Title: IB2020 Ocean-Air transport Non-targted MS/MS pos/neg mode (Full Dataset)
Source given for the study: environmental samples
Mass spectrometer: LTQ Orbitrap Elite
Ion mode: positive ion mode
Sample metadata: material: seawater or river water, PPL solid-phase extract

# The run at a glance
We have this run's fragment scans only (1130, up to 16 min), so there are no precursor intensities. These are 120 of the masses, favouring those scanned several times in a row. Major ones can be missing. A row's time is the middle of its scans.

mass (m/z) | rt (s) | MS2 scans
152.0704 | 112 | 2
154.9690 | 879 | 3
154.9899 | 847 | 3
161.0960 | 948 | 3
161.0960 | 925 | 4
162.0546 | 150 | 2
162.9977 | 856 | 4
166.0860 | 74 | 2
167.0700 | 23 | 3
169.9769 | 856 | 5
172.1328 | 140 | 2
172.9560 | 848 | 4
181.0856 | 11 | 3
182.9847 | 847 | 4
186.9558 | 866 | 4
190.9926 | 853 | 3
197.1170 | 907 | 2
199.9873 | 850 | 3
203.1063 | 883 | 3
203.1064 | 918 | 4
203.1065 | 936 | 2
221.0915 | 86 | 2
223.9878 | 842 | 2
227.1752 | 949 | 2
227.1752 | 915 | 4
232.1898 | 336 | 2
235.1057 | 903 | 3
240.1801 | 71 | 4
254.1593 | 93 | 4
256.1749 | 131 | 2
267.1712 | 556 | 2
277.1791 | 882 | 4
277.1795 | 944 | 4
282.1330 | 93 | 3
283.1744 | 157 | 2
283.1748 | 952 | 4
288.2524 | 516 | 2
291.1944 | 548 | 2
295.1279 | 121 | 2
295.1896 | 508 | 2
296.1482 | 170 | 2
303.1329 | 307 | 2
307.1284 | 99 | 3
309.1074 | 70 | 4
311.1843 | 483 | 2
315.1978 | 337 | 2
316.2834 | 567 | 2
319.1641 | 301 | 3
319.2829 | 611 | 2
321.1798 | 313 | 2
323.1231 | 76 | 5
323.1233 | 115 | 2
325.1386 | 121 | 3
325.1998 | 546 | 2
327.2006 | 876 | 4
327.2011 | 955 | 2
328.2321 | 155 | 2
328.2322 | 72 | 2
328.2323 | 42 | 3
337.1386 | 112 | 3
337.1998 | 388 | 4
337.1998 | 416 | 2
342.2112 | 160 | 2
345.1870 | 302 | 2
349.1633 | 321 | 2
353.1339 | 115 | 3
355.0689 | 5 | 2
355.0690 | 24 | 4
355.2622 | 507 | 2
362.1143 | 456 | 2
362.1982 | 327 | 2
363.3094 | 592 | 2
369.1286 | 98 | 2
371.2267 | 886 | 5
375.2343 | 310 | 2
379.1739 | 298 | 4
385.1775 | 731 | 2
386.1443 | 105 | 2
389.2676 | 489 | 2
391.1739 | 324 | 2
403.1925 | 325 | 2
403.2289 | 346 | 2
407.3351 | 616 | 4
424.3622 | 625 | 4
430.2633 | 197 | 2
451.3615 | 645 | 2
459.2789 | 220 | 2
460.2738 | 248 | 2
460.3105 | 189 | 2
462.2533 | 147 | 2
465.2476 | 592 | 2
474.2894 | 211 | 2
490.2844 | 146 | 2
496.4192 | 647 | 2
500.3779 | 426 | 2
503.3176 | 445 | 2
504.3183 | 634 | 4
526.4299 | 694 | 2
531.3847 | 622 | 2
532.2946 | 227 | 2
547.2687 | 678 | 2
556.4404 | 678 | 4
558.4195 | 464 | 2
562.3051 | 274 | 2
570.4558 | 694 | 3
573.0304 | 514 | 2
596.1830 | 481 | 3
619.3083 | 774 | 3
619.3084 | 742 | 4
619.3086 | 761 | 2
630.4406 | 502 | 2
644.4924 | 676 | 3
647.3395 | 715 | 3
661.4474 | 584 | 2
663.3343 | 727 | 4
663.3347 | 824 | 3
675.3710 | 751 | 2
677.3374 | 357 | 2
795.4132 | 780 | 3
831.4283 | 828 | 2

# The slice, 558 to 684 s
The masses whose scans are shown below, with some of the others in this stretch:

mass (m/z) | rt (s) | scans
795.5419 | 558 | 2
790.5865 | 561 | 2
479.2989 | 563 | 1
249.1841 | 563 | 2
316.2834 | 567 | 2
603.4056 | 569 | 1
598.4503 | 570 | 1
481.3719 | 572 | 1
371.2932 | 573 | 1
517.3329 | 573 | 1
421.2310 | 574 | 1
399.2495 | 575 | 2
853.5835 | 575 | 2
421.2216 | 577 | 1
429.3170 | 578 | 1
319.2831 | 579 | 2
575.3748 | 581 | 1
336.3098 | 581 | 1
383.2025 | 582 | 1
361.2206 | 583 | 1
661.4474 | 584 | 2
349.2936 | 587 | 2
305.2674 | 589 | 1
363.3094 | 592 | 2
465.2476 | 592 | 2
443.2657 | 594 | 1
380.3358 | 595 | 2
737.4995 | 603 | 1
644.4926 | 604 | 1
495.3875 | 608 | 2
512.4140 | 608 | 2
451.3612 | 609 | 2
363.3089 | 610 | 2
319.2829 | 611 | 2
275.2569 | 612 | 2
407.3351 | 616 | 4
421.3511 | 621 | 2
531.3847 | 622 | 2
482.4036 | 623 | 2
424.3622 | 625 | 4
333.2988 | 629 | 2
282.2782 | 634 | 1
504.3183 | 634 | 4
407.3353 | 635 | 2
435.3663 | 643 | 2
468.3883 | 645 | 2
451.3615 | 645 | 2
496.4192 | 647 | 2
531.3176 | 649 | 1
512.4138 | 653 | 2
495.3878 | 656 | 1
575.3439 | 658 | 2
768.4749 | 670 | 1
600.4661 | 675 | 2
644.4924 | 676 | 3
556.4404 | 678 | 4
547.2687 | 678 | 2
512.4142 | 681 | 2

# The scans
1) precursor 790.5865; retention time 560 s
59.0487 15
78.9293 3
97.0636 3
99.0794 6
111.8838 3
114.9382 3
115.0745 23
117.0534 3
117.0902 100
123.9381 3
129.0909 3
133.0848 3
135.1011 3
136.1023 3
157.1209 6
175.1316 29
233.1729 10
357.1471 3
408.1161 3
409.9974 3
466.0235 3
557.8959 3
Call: [M+NH4]+ of C39H80O14, probably CC(O)COC(C)COC(C)COC(C)COC(C)COC(C)COC(C)COC(C)COC(C)COC(C)COC(C)COC(C)COC(C)CO. Likely class: Organooxygen compounds.
Peak formulas, by exact mass:
59.0487: C3H7O+
99.0794: C6H11O+
115.0745: C6H11O2+
117.0902: C6H13O2+
157.1209: C9H17O2+
175.1316: C9H19O3+
233.1729: C12H25O4+
Candidates for C39H80O14 [M+NH4]+, with the chance of each:
CC(O)COC(C)COC(C)COC(C)COC(C)COC(C)COC(C)COC(C)COC(C)COC(C)COC(C)COC(C)COC(C)CO: 0.73
other: 0.27

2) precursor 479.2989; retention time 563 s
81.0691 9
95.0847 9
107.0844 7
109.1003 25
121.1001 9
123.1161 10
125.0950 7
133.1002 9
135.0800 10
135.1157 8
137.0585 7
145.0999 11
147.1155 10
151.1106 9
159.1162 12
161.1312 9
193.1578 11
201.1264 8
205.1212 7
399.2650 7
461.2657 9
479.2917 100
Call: Formula candidates: C27H43O7+ 0.89. Under C27H43O7+: assigned product ions: 205.1212 C13H17O2+, 201.1264 C14H17O+, 193.1578 C13H21O+, 161.1312 C12H17+, 159.1162 C12H15+, 151.1106 C10H15O+, 147.1155 C11H15+, 145.0999 C11H13+, 137.0585 C8H9O2+, 135.1157 C10H15+, 135.0800 C9H11O+, 133.1002 C10H13+, 125.0950 C8H13O+, 123.1161 C9H15+, 121.1001 C9H13+, 109.1003 C8H13+, 107.0844 C8H11+, 95.0847 C7H11+, 81.0691 C6H9+.

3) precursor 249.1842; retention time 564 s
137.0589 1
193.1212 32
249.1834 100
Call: Ion C16H25O2+, likely [M+H]+ of C16H24O2; structure open.
Peak formulas, by exact mass:
193.1212: C12H17O2+ loss of C4H8
249.1834: C16H25O2+ (precursor)
Candidates for C16H24O2 [M+H]+, with the chance of each:
3',5'-Bis(tert-butyl)-4'-hydroxyacetophenone, CC(=O)c1cc(C(C)(C)C)c(O)c(C(C)(C)C)c1: 0.33
other: 0.67

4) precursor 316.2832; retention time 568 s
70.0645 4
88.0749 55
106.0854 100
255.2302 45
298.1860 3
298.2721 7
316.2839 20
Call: Likely N,N-bis(2-hydroxyethyl)tetradecanamide, CCCCCCCCCCCCCC(=O)N(CCO)CCO or a close isomer (C18H37NO3, [M+H]+). Likely class: Fatty Acyls.
Peak formulas, by exact mass:
70.0645: C4H8N+
88.0749: C4H10NO+
106.0854: C4H12NO2+
255.2302: C16H31O2+ loss of C2H7NO
298.2721: C18H36NO2+ loss of H2O
316.2839: C18H38NO3+ (precursor)

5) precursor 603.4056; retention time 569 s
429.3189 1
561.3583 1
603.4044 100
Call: Ion C30H60NaO10+, likely [M+Na]+ of C30H60O10; structure open. Likely class: Organooxygen compounds. Another ion of the same compound would help confirm this.
Peak formulas, by exact mass:
429.3189: C24H45O6+
561.3583: C27H54NaO10+ loss of C3H6
603.4044: C30H60NaO10+ (precursor)

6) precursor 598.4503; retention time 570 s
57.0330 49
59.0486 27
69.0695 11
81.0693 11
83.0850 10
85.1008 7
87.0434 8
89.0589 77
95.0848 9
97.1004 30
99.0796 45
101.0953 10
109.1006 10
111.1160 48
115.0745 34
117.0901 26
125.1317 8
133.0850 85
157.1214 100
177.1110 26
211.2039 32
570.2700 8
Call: Appears at about the same time as scan 5, and the two masses fit one molecule, C30H60O10, as [M+Na]+ there and [M+NH4]+ here. The ion is then C30H64NO10+.
Peak formulas, by exact mass:
57.0330: C3H5O+
59.0486: C3H7O+
69.0695: C5H9+
81.0693: C6H9+
83.0850: C6H11+
85.1008: C6H13+
87.0434: C4H7O2+
89.0589: C4H9O2+
95.0848: C7H11+
97.1004: C7H13+
99.0796: C6H11O+
101.0953: C6H13O+
109.1006: C8H13+
111.1160: C8H15+
115.0745: C6H11O2+
117.0901: C6H13O2+
125.1317: C9H17+
133.0850: C6H13O3+
157.1214: C9H17O2+
177.1110: C8H17O4+
211.2039: C14H27O+
Candidates for C30H60O10 [M+NH4]+, with the chance of each:
C=CCOCC(C)OCC(C)OCC(C)OCC(C)OCC(C)OCC(C)OCC(C)OCC(C)OCC(C)O (in silico): 0.07
C=CCOC(C)COC(C)COC(C)COC(C)COC(C)COC(C)COC(C)COC(C)COC(C)CO (in silico): 0.04
other: 0.89

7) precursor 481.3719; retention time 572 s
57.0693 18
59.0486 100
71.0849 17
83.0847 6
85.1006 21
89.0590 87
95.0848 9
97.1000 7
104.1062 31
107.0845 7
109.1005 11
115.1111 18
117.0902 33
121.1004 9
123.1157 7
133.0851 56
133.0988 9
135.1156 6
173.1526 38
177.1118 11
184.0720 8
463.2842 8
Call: Ion C25H53O8+, likely [M+H]+ of C25H52O8; structure open. Likely class: Organooxygen compounds.
Peak formulas, by exact mass:
57.0693: C4H9+
59.0486: C3H7O+
71.0849: C5H11+
83.0847: C6H11+
85.1006: C6H13+
89.0590: C4H9O2+
95.0848: C7H11+
97.1000: C7H13+
107.0845: C8H11+
109.1005: C8H13+
115.1111: C7H15O+
117.0902: C6H13O2+
121.1004: C9H13+
123.1157: C9H15+
133.0851: C6H13O3+
135.1156: C10H15+
173.1526: C10H21O2+
177.1118: C8H17O4+

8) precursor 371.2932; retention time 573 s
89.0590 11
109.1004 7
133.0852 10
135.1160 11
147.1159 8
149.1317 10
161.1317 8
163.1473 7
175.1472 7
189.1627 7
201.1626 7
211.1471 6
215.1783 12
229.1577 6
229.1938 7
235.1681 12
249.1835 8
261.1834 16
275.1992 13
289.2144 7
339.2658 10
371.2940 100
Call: Likely Methyl Deoxycholate, COC(=O)CCC(C)C1CCC2C3CCC4CC(O)CCC4(C)C3CC(O)C12C or a close isomer (C25H42O4, [M+H-2H2O]+). Likely class: Steroids and steroid derivatives.
Peak formulas, by exact mass:
109.1004: C8H13+
135.1160: C10H15+
147.1159: C11H15+
149.1317: C11H17+
161.1317: C12H17+
163.1473: C12H19+
175.1472: C13H19+ loss of C12H20O2
189.1627: C14H21+ loss of C11H18O2
201.1626: C15H21+ loss of C10H18O2
211.1471: C16H19+ loss of C9H20O2
215.1783: C16H23+ loss of C9H16O2
229.1577: C16H21O+ loss of C9H18O
229.1938: C17H25+ loss of C8H14O2
235.1681: C15H23O2+ loss of C10H16
249.1835: C16H25O2+ loss of C9H14
261.1834: C17H25O2+ loss of C8H14
275.1992: C18H27O2+ loss of C7H12
289.2144: C19H29O2+ loss of C6H10
339.2658: C24H35O+ loss of CH4O
371.2940: C25H39O2+ (precursor)
Candidates for C25H42O4 [M+H-2H2O]+, with the chance of each:
Methyl Deoxycholate, COC(=O)CCC(C)C1CCC2C3CCC4CC(O)CCC4(C)C3CC(O)C12C: 0.22
other: 0.78

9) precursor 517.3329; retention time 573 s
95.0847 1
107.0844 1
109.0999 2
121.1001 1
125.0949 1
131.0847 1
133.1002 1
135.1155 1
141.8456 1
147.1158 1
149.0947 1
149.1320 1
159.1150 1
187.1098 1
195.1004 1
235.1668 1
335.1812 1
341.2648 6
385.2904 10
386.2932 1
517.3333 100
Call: Tentative composition C25H50NaO9+. Another ion of the same compound would help confirm this.
Peak formulas, by exact mass:
95.0847: C7H11+
107.0844: C8H11+
109.0999: C8H13+
121.1001: C9H13+
125.0949: C8H13O+
131.0847: C10H11+
133.1002: C10H13+
135.1155: C10H15+
147.1158: C11H15+
149.0947: C10H13O+
149.1320: C11H17+
159.1150: C12H15+
187.1098: C13H15O+
195.1004: C11H15O3+
341.2648: C18H38NaO4+ loss of C7H12O5
385.2904: C20H42NaO5+ loss of C5H8O4
517.3333: C25H50NaO9+ (precursor)

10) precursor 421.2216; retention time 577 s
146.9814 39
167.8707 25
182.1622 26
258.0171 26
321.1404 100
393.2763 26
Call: Tentative composition C18H38NaO7S+. This scan alone may not settle the call.

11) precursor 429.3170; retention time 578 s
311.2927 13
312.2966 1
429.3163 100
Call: [M+Na]+ of C22H46O6; a weak lead is Laureth-5, CCCCCCCCCCCCOCCOCCOCCOCCOCCO or something close to it. Likely class: Organooxygen compounds. Another ion of the same compound would help confirm this.
Peak formulas, by exact mass:
311.2927: C20H39O2+
429.3163: C22H46NaO6+ (precursor)

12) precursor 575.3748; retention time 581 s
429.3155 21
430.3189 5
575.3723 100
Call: Ion C28H56NaO10+, likely [M+Na]+ of C28H56O10; structure open. Another ion of the same compound would help confirm this.
Peak formulas, by exact mass:
429.3155: C22H46NaO6+ loss of C6H10O4
575.3723: C28H56NaO10+ (precursor)

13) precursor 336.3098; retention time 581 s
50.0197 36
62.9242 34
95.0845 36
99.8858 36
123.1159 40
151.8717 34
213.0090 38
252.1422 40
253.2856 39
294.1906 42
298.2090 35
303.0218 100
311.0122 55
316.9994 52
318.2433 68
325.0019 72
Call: Ion formula C18H42NO4+; adduct and structure open. Another ion of the same compound would help confirm this.

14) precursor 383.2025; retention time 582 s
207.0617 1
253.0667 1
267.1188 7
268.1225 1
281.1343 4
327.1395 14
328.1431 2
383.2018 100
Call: [M+Na]+ of C18H32O7, probably Tributyl citrate, CCCCOC(=O)CC(O)(CC(=O)OCCCC)C(=O)OCCCC. Likely class: Carboxylic acids and derivatives.
Peak formulas, by exact mass:
267.1188: C12H20NaO5+ loss of C6H12O2
281.1343: C13H22NaO5+ loss of C5H10O2
327.1395: C14H24NaO7+ loss of C4H8
383.2018: C18H32NaO7+ (precursor)
Candidates for C18H32O7 [M+Na]+, with the chance of each:
Tributyl citrate, CCCCOC(=O)CC(O)(CC(=O)OCCCC)C(=O)OCCCC: 0.86
tris(2-methylpropyl) 2-hydroxypropane-1,2,3-tricarboxylate, CC(C)COC(=O)CC(O)(CC(=O)OCC(C)C)C(=O)OCC(C)C: 0.06
other: 0.08

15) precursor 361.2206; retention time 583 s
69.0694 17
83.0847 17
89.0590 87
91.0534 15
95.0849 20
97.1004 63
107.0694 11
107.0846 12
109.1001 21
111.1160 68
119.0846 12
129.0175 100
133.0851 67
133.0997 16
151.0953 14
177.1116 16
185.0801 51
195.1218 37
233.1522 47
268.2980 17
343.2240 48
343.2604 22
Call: Appears at about the same time as scan 14, and the two masses fit one molecule, C18H32O7, as [M+Na]+ there and [M+H]+ here. So this ion is probably C18H33O7+.
Peak formulas, by exact mass:
69.0694: C5H9+
83.0847: C6H11+
89.0590: C4H9O2+
91.0534: C7H7+
95.0849: C7H11+
97.1004: C7H13+
107.0694: C4H11O3+
107.0846: C8H11+
109.1001: C8H13+
111.1160: C8H15+
119.0846: C9H11+
129.0175: C5H5O4+
133.0851: C6H13O3+
133.0997: C10H13+
151.0953: C6H15O4+
177.1116: C8H17O4+ loss of C10H16O3
185.0801: C9H13O4+ loss of C9H20O3
195.1218: C8H19O5+ loss of C10H14O2
233.1522: C15H21O2+

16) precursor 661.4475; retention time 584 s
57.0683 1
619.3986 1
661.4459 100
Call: Tentative composition C35H65O11+. This scan alone may not settle the call.

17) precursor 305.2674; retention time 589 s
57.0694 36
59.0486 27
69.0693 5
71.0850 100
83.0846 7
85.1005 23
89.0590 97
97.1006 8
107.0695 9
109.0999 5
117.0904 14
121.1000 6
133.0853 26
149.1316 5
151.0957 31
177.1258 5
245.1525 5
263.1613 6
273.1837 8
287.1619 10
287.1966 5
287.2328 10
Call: [M+H]+ of C17H36O4; a weak lead is 2-[2-(2-undecoxyethoxy)ethoxy]ethanol, CCCCCCCCCCCOCCOCCOCCO or something close to it. Likely class: Organooxygen compounds.
Peak formulas, by exact mass:
57.0694: C4H9+
59.0486: C3H7O+
69.0693: C5H9+
71.0850: C5H11+
83.0846: C6H11+
85.1005: C6H13+
97.1006: C7H13+
107.0695: C4H11O3+ loss of C13H26O
109.0999: C8H13+
117.0904: C6H13O2+ loss of C11H24O2
121.1000: C9H13+
149.1316: C11H17+
151.0957: C6H15O4+ loss of C11H22

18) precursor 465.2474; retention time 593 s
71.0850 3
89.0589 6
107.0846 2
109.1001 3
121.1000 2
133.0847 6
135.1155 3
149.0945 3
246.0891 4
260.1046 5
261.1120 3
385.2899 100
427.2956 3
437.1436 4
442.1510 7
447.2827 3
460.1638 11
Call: Precursor loses SO3 to 385.2899. By mass alone: 133.0847 C6H13O3+, 89.0589 C4H9O2+.

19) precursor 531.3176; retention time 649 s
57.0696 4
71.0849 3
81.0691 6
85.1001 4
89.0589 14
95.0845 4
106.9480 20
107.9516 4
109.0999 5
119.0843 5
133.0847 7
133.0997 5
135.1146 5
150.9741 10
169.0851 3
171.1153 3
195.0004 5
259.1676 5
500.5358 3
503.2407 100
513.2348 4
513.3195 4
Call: By mass alone: 133.0847 C6H13O3+, 89.0589 C4H9O2+, 81.0691 C6H9+.

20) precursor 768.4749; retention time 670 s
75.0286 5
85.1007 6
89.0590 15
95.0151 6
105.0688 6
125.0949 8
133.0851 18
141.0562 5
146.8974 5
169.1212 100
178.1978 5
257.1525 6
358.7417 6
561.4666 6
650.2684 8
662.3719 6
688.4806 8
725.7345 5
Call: By mass alone: 169.1212 C10H17O2+, 133.0851 C6H13O3+, 125.0949 C8H13O+, 105.0688 C8H9+, 89.0590 C4H9O2+, 85.1007 C6H13+. Often a marker: 133.0851 (polyethylene glycol unit), 89.0590 (polyethylene glycol unit); isomers are possible.

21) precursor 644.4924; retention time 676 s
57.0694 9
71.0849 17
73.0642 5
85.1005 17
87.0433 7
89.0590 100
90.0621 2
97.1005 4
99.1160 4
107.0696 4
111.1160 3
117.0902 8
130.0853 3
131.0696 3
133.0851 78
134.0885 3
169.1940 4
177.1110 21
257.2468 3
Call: [M+NH4]+ of C32H66O11; a weak lead is CCCCCCCCCCCCOCCOCCOCCOCCOCCOCCOCCOCCOCCOCCO or something close to it. Likely class: Organooxygen compounds.
Peak formulas, by exact mass:
57.0694: C4H9+
71.0849: C5H11+
73.0642: C4H9O+
85.1005: C6H13+
87.0433: C4H7O2+
89.0590: C4H9O2+
107.0696: C4H11O3+
117.0902: C6H13O2+
133.0851: C6H13O3+
177.1110: C8H17O4+

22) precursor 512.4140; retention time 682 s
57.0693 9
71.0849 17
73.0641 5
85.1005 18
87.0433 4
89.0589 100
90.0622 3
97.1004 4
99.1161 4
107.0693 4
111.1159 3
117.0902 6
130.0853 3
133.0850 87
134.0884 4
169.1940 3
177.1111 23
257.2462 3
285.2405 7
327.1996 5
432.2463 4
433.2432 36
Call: [M+NH4]+ of C26H54O8; a weak lead is Dodecylheptaglycol, CCCCCCCCCCCCOCCOCCOCCOCCOCCOCCOCCO or something close to it. Likely class: Organooxygen compounds.
Peak formulas, by exact mass:
57.0693: C4H9+
71.0849: C5H11+
73.0641: C4H9O+
85.1005: C6H13+
89.0589: C4H9O2+
97.1004: C7H13+
107.0693: C4H11O3+
117.0902: C6H13O2+
133.0850: C6H13O3+
177.1111: C8H17O4+
327.1996: C14H31O8+ loss of C12H27N

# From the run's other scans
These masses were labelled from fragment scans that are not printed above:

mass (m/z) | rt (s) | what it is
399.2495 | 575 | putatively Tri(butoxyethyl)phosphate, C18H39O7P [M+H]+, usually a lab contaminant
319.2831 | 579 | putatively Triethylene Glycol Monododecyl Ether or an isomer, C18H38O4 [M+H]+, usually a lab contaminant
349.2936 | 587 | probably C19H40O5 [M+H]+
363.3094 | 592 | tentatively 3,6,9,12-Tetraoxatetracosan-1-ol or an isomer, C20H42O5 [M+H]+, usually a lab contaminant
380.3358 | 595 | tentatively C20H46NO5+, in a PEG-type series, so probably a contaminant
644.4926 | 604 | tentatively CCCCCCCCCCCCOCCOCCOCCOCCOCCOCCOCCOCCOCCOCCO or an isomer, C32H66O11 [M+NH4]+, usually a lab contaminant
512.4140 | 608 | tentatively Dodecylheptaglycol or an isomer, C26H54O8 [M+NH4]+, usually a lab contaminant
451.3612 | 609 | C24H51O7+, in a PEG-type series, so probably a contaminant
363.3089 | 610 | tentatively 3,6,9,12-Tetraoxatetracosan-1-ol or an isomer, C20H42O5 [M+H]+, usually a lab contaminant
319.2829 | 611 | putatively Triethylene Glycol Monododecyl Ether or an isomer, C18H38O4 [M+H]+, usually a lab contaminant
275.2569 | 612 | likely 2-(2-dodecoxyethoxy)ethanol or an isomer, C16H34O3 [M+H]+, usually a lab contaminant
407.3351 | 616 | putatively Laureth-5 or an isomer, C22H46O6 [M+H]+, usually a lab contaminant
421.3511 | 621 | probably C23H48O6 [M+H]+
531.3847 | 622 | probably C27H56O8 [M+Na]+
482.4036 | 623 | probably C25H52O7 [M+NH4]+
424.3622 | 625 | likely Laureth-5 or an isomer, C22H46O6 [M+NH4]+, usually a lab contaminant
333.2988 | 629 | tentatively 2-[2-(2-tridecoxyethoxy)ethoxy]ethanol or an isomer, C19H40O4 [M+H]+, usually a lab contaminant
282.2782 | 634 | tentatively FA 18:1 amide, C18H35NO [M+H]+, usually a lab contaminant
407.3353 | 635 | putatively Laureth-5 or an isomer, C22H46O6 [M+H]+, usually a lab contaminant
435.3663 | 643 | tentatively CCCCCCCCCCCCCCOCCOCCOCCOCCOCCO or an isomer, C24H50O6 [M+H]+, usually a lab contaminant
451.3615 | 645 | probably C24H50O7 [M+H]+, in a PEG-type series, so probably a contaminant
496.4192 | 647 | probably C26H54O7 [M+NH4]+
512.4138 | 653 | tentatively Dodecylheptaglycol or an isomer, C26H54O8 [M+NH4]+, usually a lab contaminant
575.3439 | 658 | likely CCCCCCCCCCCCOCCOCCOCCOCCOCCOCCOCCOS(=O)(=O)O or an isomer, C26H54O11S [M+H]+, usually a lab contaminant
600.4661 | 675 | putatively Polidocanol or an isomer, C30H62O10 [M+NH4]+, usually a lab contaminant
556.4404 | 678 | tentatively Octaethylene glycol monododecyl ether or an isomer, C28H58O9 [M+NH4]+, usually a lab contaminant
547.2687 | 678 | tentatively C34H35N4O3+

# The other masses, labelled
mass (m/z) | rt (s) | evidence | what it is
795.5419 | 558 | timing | probably [M+Na]+ of the molecule that gives 790.5865 (C39H80O14), usually a lab contaminant
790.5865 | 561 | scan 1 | likely CC(O)COC(C)COC(C)COC(C)COC(C)COC(C)COC(C)COC(C)COC(C)COC(C)COC(C)COC(C)COC(C)CO, C39H80O14 [M+NH4]+, usually a lab contaminant
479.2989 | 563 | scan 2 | no label
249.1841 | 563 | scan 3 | probably C16H24O2 [M+H]+
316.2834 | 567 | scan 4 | likely N,N-bis(2-hydroxyethyl)tetradecanamide or an isomer, C18H37NO3 [M+H]+, usually a lab contaminant
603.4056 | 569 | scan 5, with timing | probably [M+Na]+ of the molecule that gives 598.4503 (C30H60O10)
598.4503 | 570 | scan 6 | probably C30H60O10 [M+NH4]+
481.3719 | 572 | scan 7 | probably C25H52O8 [M+H]+
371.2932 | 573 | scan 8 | likely Methyl Deoxycholate or an isomer, C25H42O4 [M+H-2H2O]+
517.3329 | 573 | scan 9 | tentatively C25H50NaO9+
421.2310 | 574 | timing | probably [M+Na]+ of the molecule that gives 399.2495 (putatively Tri(butoxyethyl)phosphate), usually a lab contaminant
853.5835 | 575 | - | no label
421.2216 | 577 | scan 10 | tentatively C18H38NaO7S+
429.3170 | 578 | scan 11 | tentatively Laureth-5 or an isomer, C22H46O6 [M+Na]+, usually a lab contaminant
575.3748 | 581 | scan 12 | probably C28H56O10 [M+Na]+
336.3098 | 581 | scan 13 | probably C18H42NO4+, in a PEG-type series, so probably a contaminant
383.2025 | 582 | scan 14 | likely Tributyl citrate, C18H32O7 [M+Na]+, usually a lab contaminant
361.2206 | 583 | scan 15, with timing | probably [M+H]+ of the molecule that gives 383.2025 (likely Tributyl citrate), usually a lab contaminant
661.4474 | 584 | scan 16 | tentatively C35H65O11+
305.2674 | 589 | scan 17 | tentatively 2-[2-(2-undecoxyethoxy)ethoxy]ethanol or an isomer, C17H36O4 [M+H]+, usually a lab contaminant
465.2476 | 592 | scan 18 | no label
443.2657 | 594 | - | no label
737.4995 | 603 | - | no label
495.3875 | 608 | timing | probably [M+H]+ of the molecule that gives 512.4140 (tentatively Dodecylheptaglycol or an isomer), usually a lab contaminant
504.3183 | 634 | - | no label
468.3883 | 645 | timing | probably [M+NH4]+ of the molecule that gives 451.3615 (C24H50O7), in a PEG-type series, so probably a contaminant
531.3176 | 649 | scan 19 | no label
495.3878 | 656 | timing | probably [M+H]+ of the molecule that gives 512.4138 (tentatively Dodecylheptaglycol or an isomer), usually a lab contaminant
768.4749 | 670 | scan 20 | no label
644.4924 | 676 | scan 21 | tentatively CCCCCCCCCCCCOCCOCCOCCOCCOCCOCCOCCOCCOCCOCCO or an isomer, C32H66O11 [M+NH4]+, usually a lab contaminant
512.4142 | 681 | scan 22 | tentatively Dodecylheptaglycol or an isomer, C26H54O8 [M+NH4]+, usually a lab contaminant

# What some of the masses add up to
- At 561 s, 2 masses probably come from one molecule, likely CC(O)COC(C)COC(C)COC(C)COC(C)COC(C)COC(C)COC(C)COC(C)COC(C)COC(C)COC(C)COC(C)CO (C39H80O14), usually a lab contaminant: 790.5865 [M+NH4]+ and 795.5419 [M+Na]+.
- At 570 s, 2 masses probably come from one molecule, C30H60O10: 598.4503 [M+NH4]+ and 603.4056 [M+Na]+.
- At 575 s, 2 masses probably come from one molecule, putatively Tri(butoxyethyl)phosphate (C18H39O7P), usually a lab contaminant: 399.2495 [M+H]+ and 421.2310 [M+Na]+.
- At 582 s, 2 masses probably come from one molecule, likely Tributyl citrate (C18H32O7), usually a lab contaminant: 383.2025 [M+Na]+ and 361.2206 [M+H]+.
- At 608 s, 2 masses probably come from one molecule, tentatively Dodecylheptaglycol or an isomer (C26H54O8), usually a lab contaminant: 512.4140 [M+NH4]+ and 495.3875 [M+H]+.
- At 645 s, 2 masses probably come from one molecule, C24H50O7, in a PEG-type series, so probably a contaminant: 451.3615 [M+H]+ and 468.3883 [M+NH4]+.
- At 653 s, 2 masses probably come from one molecule, tentatively Dodecylheptaglycol or an isomer (C26H54O8), usually a lab contaminant: 512.4138 [M+NH4]+ and 495.3878 [M+H]+.